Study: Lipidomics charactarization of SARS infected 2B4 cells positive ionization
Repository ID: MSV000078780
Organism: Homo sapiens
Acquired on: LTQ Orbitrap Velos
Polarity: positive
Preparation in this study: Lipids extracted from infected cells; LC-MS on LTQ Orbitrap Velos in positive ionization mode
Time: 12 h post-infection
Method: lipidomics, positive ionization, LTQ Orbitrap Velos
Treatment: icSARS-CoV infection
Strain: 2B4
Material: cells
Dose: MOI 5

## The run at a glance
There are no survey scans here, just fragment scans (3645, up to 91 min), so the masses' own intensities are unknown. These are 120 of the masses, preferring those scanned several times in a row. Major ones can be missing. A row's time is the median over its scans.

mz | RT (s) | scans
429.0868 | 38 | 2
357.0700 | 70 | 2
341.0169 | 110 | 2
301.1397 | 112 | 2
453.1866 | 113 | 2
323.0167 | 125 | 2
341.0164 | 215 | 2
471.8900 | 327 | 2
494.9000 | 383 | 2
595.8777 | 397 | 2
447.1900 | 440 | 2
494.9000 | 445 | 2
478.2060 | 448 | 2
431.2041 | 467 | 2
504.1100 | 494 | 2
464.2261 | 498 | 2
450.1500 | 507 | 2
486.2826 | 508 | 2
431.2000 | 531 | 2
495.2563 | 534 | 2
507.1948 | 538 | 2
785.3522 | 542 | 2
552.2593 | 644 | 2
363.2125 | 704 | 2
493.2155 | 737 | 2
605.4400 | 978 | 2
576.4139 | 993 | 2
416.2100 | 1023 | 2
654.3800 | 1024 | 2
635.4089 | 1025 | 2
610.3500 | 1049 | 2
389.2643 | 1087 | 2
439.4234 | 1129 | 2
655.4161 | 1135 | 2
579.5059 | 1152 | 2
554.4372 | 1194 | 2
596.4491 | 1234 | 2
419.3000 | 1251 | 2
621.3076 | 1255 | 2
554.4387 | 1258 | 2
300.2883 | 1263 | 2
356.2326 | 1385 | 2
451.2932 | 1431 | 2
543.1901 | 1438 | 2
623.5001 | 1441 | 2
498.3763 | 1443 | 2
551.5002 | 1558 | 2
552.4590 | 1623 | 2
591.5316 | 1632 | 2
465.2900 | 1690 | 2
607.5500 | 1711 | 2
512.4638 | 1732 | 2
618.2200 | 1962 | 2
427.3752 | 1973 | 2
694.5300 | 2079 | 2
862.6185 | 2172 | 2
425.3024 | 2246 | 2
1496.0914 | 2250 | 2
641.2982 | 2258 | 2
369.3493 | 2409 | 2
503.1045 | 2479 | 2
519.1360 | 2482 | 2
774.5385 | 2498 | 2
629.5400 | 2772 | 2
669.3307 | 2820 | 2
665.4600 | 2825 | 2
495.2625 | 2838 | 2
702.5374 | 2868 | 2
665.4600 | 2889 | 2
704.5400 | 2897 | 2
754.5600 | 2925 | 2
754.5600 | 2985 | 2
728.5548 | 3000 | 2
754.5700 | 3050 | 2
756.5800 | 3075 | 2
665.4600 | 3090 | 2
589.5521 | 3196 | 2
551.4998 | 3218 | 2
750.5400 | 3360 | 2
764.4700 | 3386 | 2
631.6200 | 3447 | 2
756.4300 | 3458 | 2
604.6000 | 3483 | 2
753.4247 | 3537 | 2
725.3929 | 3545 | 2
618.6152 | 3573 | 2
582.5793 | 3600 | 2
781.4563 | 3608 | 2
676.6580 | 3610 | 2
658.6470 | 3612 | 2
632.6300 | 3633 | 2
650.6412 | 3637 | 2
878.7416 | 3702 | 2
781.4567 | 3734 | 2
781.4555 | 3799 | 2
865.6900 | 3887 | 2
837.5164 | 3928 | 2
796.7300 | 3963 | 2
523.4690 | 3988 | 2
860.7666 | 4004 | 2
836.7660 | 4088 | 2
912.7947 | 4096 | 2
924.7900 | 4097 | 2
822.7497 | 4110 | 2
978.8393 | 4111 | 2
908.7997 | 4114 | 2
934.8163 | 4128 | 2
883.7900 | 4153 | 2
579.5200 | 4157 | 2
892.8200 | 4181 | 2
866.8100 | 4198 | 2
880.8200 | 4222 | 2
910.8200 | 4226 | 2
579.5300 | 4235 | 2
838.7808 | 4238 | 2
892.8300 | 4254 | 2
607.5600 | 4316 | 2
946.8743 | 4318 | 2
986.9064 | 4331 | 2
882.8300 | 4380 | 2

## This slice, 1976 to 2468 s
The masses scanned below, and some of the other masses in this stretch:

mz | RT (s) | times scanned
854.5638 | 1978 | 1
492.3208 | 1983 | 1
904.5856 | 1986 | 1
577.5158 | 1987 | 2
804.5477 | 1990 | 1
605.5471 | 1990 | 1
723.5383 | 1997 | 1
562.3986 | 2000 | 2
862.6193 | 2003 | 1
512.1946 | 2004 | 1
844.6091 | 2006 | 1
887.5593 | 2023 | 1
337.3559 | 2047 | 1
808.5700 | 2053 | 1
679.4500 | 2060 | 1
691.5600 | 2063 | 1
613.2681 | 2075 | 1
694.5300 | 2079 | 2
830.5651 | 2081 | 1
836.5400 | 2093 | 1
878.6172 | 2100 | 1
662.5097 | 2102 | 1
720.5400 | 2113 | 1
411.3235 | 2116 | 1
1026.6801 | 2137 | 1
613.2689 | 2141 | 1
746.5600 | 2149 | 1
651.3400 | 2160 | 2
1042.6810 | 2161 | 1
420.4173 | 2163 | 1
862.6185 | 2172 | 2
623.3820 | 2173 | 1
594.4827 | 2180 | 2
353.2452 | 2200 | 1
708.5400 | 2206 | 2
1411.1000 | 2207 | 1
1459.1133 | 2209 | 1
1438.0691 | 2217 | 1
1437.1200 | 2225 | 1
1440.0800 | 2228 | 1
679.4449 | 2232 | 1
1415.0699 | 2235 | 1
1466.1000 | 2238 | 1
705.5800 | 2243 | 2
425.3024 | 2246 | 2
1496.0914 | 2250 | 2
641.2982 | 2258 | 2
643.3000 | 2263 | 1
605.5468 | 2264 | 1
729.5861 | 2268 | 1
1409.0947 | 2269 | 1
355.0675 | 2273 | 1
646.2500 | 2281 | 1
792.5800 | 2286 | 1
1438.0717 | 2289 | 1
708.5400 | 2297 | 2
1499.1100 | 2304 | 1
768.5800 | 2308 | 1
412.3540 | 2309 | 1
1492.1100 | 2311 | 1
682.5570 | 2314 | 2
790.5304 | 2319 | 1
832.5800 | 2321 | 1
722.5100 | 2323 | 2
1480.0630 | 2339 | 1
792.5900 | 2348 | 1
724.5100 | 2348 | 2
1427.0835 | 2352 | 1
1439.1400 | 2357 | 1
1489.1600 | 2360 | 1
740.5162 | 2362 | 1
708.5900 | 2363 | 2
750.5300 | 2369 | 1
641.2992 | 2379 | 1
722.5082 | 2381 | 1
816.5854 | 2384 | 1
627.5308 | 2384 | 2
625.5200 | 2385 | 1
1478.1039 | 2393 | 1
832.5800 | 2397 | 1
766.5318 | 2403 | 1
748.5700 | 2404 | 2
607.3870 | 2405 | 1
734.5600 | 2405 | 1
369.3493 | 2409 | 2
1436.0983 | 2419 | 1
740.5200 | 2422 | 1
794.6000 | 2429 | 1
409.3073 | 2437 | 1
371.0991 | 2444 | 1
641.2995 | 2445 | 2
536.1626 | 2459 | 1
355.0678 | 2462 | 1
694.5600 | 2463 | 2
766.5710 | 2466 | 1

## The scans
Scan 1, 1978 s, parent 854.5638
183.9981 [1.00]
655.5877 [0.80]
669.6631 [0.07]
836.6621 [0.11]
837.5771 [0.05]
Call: Tentative composition C50H81NO8P+. A better scan would help confirm this. Some main peaks are unassigned, so the spectrum may be mixed.

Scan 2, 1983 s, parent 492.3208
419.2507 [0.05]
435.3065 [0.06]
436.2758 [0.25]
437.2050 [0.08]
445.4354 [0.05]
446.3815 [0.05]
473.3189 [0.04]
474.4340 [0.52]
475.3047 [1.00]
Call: Tentative composition C28H47NO4P+. This ion alone may not settle the call. Some main peaks are unassigned, so the spectrum may be mixed.

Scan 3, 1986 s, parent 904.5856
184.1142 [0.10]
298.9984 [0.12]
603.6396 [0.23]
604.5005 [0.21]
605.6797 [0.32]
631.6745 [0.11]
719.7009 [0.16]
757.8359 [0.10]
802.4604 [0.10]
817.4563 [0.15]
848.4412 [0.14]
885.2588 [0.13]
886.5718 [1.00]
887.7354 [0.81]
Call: Tentative composition C47H87NO13P+.

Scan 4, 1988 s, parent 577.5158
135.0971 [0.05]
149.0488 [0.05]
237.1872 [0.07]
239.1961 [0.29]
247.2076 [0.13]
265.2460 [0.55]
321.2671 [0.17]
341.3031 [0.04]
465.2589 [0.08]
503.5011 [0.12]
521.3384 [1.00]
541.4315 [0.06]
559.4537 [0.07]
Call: Tentative composition C37H69O4+. A better scan would help confirm this. Some main peaks are unassigned, so the spectrum may be mixed.

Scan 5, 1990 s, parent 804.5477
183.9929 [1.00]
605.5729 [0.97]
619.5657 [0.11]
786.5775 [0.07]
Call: A weak lead: PC 38:7, C46H78NO8P, [M+H]+. A better scan would help confirm this. Confidence 0.55.

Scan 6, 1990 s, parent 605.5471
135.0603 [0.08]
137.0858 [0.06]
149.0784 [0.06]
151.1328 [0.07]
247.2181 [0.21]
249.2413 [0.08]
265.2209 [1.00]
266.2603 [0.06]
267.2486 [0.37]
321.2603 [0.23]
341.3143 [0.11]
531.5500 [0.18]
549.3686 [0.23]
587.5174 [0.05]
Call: Tentative composition C39H73O4+.

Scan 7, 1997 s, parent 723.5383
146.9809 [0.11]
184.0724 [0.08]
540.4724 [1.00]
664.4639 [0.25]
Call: A weak lead: SM 34:2;O2, C39H77N2O6P, [M+Na]+. Confidence 0.54.
Annotated peaks: 146.9809 C2H5NaO4P+; 540.4724 C34H63NNaO2+; 664.4639 C36H68NNaO6P+ loss of C3H9N

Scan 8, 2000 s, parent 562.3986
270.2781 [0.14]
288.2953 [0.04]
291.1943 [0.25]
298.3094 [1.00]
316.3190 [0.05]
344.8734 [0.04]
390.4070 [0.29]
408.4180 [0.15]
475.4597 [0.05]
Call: Formula candidates: C33H57NO4P+, score 0.25.

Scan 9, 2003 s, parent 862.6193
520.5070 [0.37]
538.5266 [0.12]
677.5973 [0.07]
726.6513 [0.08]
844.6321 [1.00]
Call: Tentative composition C46H88NO13+. Some main peaks are unassigned, so the spectrum may be mixed.

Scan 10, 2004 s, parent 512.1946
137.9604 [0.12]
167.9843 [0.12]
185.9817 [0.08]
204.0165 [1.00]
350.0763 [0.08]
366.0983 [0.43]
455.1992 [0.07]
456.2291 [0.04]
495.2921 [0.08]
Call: Composition C20H34NO14+; not identified further. A better scan would help confirm this. Some main peaks are unassigned, so the spectrum may be mixed.

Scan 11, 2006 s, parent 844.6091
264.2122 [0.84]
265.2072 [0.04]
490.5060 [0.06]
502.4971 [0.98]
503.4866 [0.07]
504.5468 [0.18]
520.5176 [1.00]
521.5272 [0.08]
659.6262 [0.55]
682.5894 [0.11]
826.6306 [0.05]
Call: Likely the lipid Hex2Cer 34:1;O2 (C46H87NO13, [M+H-H2O]+). A better scan would help confirm this. Confidence 0.72.
Annotated peaks: 502.4971 C34H64NO+; 504.5468 C35H70N+; 521.5272 C35H69O2+

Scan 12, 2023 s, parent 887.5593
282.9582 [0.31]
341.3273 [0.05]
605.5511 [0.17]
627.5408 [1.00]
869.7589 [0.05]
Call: Tentative composition C47H84O13P+. A better scan would help confirm this.

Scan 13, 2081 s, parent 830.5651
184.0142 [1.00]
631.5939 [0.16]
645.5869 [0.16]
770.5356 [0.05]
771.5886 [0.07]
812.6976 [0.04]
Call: Tentative composition C48H81NO8P+. Confidence 0.55.
Annotated peaks: 184.0142 C7H7NO3P+

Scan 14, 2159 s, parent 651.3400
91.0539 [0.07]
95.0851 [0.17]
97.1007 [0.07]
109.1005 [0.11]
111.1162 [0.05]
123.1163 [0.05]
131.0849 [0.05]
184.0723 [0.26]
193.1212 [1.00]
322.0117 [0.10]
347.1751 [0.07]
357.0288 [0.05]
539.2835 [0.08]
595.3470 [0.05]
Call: By mass alone: 123.1163 C9H15+, 109.1005 C8H13+, 97.1007 C7H13+, 95.0851 C7H11+, 91.0539 C7H7+. Formula candidates: C40H47N2O6+, score 0.08.

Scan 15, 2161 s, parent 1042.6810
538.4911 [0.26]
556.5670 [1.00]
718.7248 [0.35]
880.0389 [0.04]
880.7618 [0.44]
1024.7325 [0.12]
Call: Tentative composition C52H100NO19+. This ion alone may not settle the call. Some main peaks are unassigned, so the spectrum may be mixed.

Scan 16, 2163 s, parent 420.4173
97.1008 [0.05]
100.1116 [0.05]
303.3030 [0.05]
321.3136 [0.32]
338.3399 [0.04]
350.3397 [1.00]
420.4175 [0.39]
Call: C28H54NO+; most likely C28H53NO as [M+H]+. No structure assigned. Confidence 0.73.
Annotated peaks: 97.1008 C7H13+; 100.1116 C6H14N+; 303.3030 C22H39+; 321.3136 C22H41O+ loss of C6H13N; 338.3399 C22H44NO+ loss of C6H10; 350.3397 C23H44NO+ loss of C5H10; 420.4175 precursor

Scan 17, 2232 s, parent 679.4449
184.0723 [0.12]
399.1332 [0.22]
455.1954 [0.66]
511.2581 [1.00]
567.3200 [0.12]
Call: C42H64O5P+; most likely C42H63O5P as [M+H]+. No structure assigned. Confidence 0.79. Likely class: Organic phosphoric acids and derivatives.
Annotated peaks: 399.1332 C22H24O5P+; 455.1954 C26H32O5P+; 511.2581 C30H40O5P+; 567.3200 C34H48O5P+

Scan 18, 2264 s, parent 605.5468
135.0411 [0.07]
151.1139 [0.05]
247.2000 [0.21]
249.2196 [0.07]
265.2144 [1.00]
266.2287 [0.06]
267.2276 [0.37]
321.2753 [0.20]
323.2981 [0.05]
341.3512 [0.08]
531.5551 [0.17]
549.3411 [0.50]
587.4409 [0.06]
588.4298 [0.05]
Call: Tentative composition C39H73O4+.

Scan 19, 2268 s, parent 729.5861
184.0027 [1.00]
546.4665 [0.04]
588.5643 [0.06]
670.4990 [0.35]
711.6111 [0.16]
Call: Tentative composition C41H82N2O6P+. A better scan would help confirm this.

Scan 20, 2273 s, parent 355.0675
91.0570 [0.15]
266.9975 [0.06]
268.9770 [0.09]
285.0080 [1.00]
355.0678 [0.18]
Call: Likely siloxane background ion. Confidence 0.95.

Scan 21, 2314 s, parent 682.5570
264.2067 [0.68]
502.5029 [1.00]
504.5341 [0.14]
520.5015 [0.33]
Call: Likely inorganic or metal-containing ion. A better scan would help confirm this. Confidence 0.78.

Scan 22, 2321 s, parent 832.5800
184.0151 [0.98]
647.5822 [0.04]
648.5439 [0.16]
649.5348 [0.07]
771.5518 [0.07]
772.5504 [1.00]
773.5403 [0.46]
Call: Tentative composition C48H83NO8P+.

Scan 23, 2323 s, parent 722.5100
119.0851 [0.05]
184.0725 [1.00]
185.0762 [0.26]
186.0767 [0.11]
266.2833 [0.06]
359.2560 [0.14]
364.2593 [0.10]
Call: Composition C41H73NO7P+; not identified further. Confidence 0.99. Likely class: Glycerophospholipids.
Annotated peaks: 119.0851 C9H11+; 184.0725 C5H15NO4P+; 266.2833 C18H36N+; 359.2560 C23H35O3+; 364.2593 C18H39NO4P+

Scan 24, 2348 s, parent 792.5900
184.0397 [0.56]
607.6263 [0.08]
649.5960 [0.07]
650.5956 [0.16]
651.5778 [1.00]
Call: Tentative composition C46H83NO7P+.

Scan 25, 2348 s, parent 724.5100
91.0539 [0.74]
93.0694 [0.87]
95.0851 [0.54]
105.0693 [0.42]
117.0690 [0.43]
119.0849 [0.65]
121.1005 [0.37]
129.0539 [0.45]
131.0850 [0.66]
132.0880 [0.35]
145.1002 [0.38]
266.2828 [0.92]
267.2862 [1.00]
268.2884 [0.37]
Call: By mass alone: 145.1002 C11H13+, 131.0850 C10H11+, 129.0539 C6H9O3+, 121.1005 C9H13+, 119.0849 C9H11+, 117.0690 C9H9+, 105.0693 C8H9+, 95.0851 C7H11+, 93.0694 C7H9+, 91.0539 C7H7+. Possible markers: 91.0539 (benzyl or tropylium).

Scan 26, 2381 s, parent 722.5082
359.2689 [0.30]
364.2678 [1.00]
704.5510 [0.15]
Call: Tentative composition C41H73NO7P+. A better scan would help confirm this.

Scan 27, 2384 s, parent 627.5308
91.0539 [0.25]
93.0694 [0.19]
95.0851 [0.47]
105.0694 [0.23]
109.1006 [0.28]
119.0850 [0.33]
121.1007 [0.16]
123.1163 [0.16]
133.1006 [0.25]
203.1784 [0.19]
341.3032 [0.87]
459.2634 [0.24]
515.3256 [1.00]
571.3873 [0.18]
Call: Composition C41H71O4+; not identified further. Confidence 0.96.
Annotated peaks: 91.0539 C7H7+; 93.0694 C7H9+; 95.0851 C7H11+; 105.0694 C8H9+; 109.1006 C8H13+; 119.0850 C9H11+; 121.1007 C9H13+; 123.1163 C9H15+; 133.1006 C10H13+; 203.1784 C15H23+; 341.3032 C21H41O3+

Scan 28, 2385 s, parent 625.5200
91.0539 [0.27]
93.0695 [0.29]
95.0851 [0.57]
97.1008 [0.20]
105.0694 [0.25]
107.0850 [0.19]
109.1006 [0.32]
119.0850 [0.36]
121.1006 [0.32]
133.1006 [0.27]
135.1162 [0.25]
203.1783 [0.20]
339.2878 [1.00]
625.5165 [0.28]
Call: By mass alone: 135.1162 C10H15+, 133.1006 C10H13+, 121.1006 C9H13+, 119.0850 C9H11+, 109.1006 C8H13+, 107.0850 C8H11+, 105.0694 C8H9+, 97.1008 C7H13+, 95.0851 C7H11+, 93.0695 C7H9+, 91.0539 C7H7+. Possible markers: 91.0539 (benzyl or tropylium).

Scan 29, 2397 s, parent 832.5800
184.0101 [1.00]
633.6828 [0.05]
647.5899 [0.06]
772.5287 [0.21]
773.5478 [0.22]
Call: Tentative composition C46H84NNaO8P+. This ion alone may not settle the call.

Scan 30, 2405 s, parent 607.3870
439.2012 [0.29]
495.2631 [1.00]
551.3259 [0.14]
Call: C38H56O4P+; most likely C38H55O4P as [M+H]+. No structure assigned. Confidence 0.88.
Possible structures for C38H55O4P [M+H]+ (probability): CC(C)(C)c1ccc(OP(=O)(Oc2ccc(C(C)(C)C)cc2C(C)(C)C)Oc2ccc(C(C)(C)C)cc2C(C)(C)C)cc1 (in silico): 0.16; (2-tert-butylphenyl) bis(2,4-ditert-butylphenyl) phosphate, CC(C)(C)c1ccc(OP(=O)(Oc2ccccc2C(C)(C)C)Oc2ccc(C(C)(C)C)cc2C(C)(C)C)c(C(C)(C)C)c1: 0.04; none of these: 0.80
Annotated peaks: 439.2012 C26H32O4P+; 495.2631 C30H40O4P+; 551.3259 C34H48O4P+ loss of C4H8

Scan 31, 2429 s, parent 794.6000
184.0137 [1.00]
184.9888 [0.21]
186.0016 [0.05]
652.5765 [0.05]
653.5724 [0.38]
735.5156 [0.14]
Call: C46H85NO7P+; most likely C46H84NO7P as [M+H]+. No structure assigned. A better scan would help confirm this. Confidence 0.76.
Annotated peaks: 652.5765 C40H79NO3P+; 653.5724 C43H75NO3+•

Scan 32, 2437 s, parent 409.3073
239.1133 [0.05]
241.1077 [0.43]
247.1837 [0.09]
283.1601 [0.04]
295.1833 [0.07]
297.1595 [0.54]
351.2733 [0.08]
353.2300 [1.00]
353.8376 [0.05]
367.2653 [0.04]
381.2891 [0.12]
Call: Tentative composition C28H41O2+. A better scan would help confirm this. Some main peaks are unassigned, so the spectrum may be mixed.

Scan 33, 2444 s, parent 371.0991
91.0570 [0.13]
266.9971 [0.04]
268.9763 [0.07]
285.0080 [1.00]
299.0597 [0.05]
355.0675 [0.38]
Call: Likely siloxane background ion. Confidence 0.95.

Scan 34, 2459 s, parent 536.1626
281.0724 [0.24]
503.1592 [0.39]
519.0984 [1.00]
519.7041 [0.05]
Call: Likely siloxane background ion. A better scan would help confirm this. Confidence 0.93.

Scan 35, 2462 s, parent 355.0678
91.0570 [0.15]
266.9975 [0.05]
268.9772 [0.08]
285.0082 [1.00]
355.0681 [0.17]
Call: Likely siloxane background ion. Confidence 0.95.

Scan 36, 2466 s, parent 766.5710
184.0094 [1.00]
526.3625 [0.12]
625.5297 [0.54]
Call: Tentative composition C44H81NO7P+. A better scan would help confirm this. Some main peaks are unassigned, so the spectrum may be mixed.

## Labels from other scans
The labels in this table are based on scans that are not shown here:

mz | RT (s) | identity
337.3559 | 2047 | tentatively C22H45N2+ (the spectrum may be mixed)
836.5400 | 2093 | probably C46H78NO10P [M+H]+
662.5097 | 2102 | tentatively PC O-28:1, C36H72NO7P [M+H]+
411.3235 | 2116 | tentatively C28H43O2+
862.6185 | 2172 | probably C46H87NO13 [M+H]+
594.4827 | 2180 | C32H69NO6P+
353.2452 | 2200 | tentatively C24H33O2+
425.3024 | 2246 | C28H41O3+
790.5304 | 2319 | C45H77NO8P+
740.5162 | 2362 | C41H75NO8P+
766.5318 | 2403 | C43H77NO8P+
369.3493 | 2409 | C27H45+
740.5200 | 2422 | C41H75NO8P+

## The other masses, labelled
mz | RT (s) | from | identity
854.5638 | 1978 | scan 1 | tentatively C50H81NO8P+ (the spectrum may be mixed)
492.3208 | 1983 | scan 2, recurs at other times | tentatively C28H47NO4P+ (the spectrum may be mixed) (perhaps background, or a peak's tail)
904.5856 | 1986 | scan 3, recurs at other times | tentatively C47H87NO13P+ (perhaps background, or a peak's tail)
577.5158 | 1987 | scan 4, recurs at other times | tentatively C37H69O4+ (the spectrum may be mixed) (perhaps background, or a peak's tail)
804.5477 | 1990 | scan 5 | tentatively PC 38:7, C46H78NO8P [M+H]+
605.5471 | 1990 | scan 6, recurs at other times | tentatively C39H73O4+ (perhaps background, or a peak's tail)
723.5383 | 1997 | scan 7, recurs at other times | tentatively SM 34:2;O2, C39H77N2O6P [M+Na]+ (perhaps background, or a peak's tail)
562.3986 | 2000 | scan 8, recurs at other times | unlabelled (perhaps background, or a peak's tail)
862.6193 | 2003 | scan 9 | tentatively C46H88NO13+ (the spectrum may be mixed)
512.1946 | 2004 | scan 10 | probably C20H34NO14+ (the spectrum may be mixed)
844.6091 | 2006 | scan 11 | likely Hex2Cer 34:1;O2, C46H87NO13 [M+H-H2O]+
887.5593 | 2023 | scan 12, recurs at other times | tentatively C47H84O13P+ (perhaps background, or a peak's tail)
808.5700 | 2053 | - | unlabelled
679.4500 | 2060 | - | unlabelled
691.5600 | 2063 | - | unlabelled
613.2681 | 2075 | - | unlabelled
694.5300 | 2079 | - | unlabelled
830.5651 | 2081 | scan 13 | tentatively C48H81NO8P+
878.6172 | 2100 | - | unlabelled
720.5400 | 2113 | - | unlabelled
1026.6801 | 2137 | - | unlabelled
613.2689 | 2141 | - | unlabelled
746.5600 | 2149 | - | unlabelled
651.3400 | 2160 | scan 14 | unlabelled
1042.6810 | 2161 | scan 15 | tentatively C52H100NO19+ (the spectrum may be mixed)
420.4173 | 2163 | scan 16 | probably C28H53NO [M+H]+
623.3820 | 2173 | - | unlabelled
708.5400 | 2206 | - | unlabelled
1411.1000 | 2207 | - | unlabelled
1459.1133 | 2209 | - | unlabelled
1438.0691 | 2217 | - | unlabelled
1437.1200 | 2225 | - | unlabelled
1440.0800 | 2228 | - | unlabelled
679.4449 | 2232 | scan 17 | probably C42H63O5P [M+H]+
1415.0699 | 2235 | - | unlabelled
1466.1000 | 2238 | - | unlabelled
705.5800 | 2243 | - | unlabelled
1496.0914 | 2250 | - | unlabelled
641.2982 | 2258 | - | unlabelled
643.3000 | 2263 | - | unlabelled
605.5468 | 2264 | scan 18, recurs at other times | tentatively C39H73O4+ (perhaps background, or a peak's tail)
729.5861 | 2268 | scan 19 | tentatively C41H82N2O6P+
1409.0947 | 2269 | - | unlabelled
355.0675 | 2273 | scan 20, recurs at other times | probably a siloxane background ion (perhaps background, or a peak's tail)
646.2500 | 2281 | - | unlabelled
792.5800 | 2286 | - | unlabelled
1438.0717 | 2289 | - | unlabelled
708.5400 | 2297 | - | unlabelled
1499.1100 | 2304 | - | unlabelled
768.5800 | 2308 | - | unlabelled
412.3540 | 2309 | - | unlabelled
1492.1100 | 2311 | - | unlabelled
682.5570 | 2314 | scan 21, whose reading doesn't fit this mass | unlabelled
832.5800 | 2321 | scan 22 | tentatively C48H83NO8P+
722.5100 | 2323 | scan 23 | C41H73NO7P+
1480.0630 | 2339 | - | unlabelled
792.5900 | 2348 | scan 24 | tentatively C46H83NO7P+
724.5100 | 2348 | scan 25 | unlabelled
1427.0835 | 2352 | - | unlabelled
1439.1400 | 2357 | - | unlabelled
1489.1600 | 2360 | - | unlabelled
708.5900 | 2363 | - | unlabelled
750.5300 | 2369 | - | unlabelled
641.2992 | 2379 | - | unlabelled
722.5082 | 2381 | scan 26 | tentatively C41H73NO7P+
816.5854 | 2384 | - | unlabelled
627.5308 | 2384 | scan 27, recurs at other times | C41H71O4+ (perhaps background, or a peak's tail)
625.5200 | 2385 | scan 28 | unlabelled
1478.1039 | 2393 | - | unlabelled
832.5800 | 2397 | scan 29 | tentatively C46H84NNaO8P+
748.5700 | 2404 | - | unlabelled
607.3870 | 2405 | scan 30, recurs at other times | probably C38H55O4P [M+H]+ (perhaps background, or a peak's tail)
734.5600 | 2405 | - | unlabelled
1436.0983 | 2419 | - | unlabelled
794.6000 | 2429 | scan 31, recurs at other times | probably C46H84NO7P [M+H]+ (perhaps background, or a peak's tail)
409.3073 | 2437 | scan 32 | tentatively C28H41O2+ (the spectrum may be mixed)
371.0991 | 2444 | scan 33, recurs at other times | probably a siloxane background ion (perhaps background, or a peak's tail)
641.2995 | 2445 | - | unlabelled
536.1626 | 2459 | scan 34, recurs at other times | probably a siloxane background ion (perhaps background, or a peak's tail)
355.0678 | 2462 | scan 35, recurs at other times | probably a siloxane background ion (perhaps background, or a peak's tail)
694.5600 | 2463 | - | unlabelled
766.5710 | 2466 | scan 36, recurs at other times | tentatively C44H81NO7P+ (the spectrum may be mixed) (perhaps background, or a peak's tail)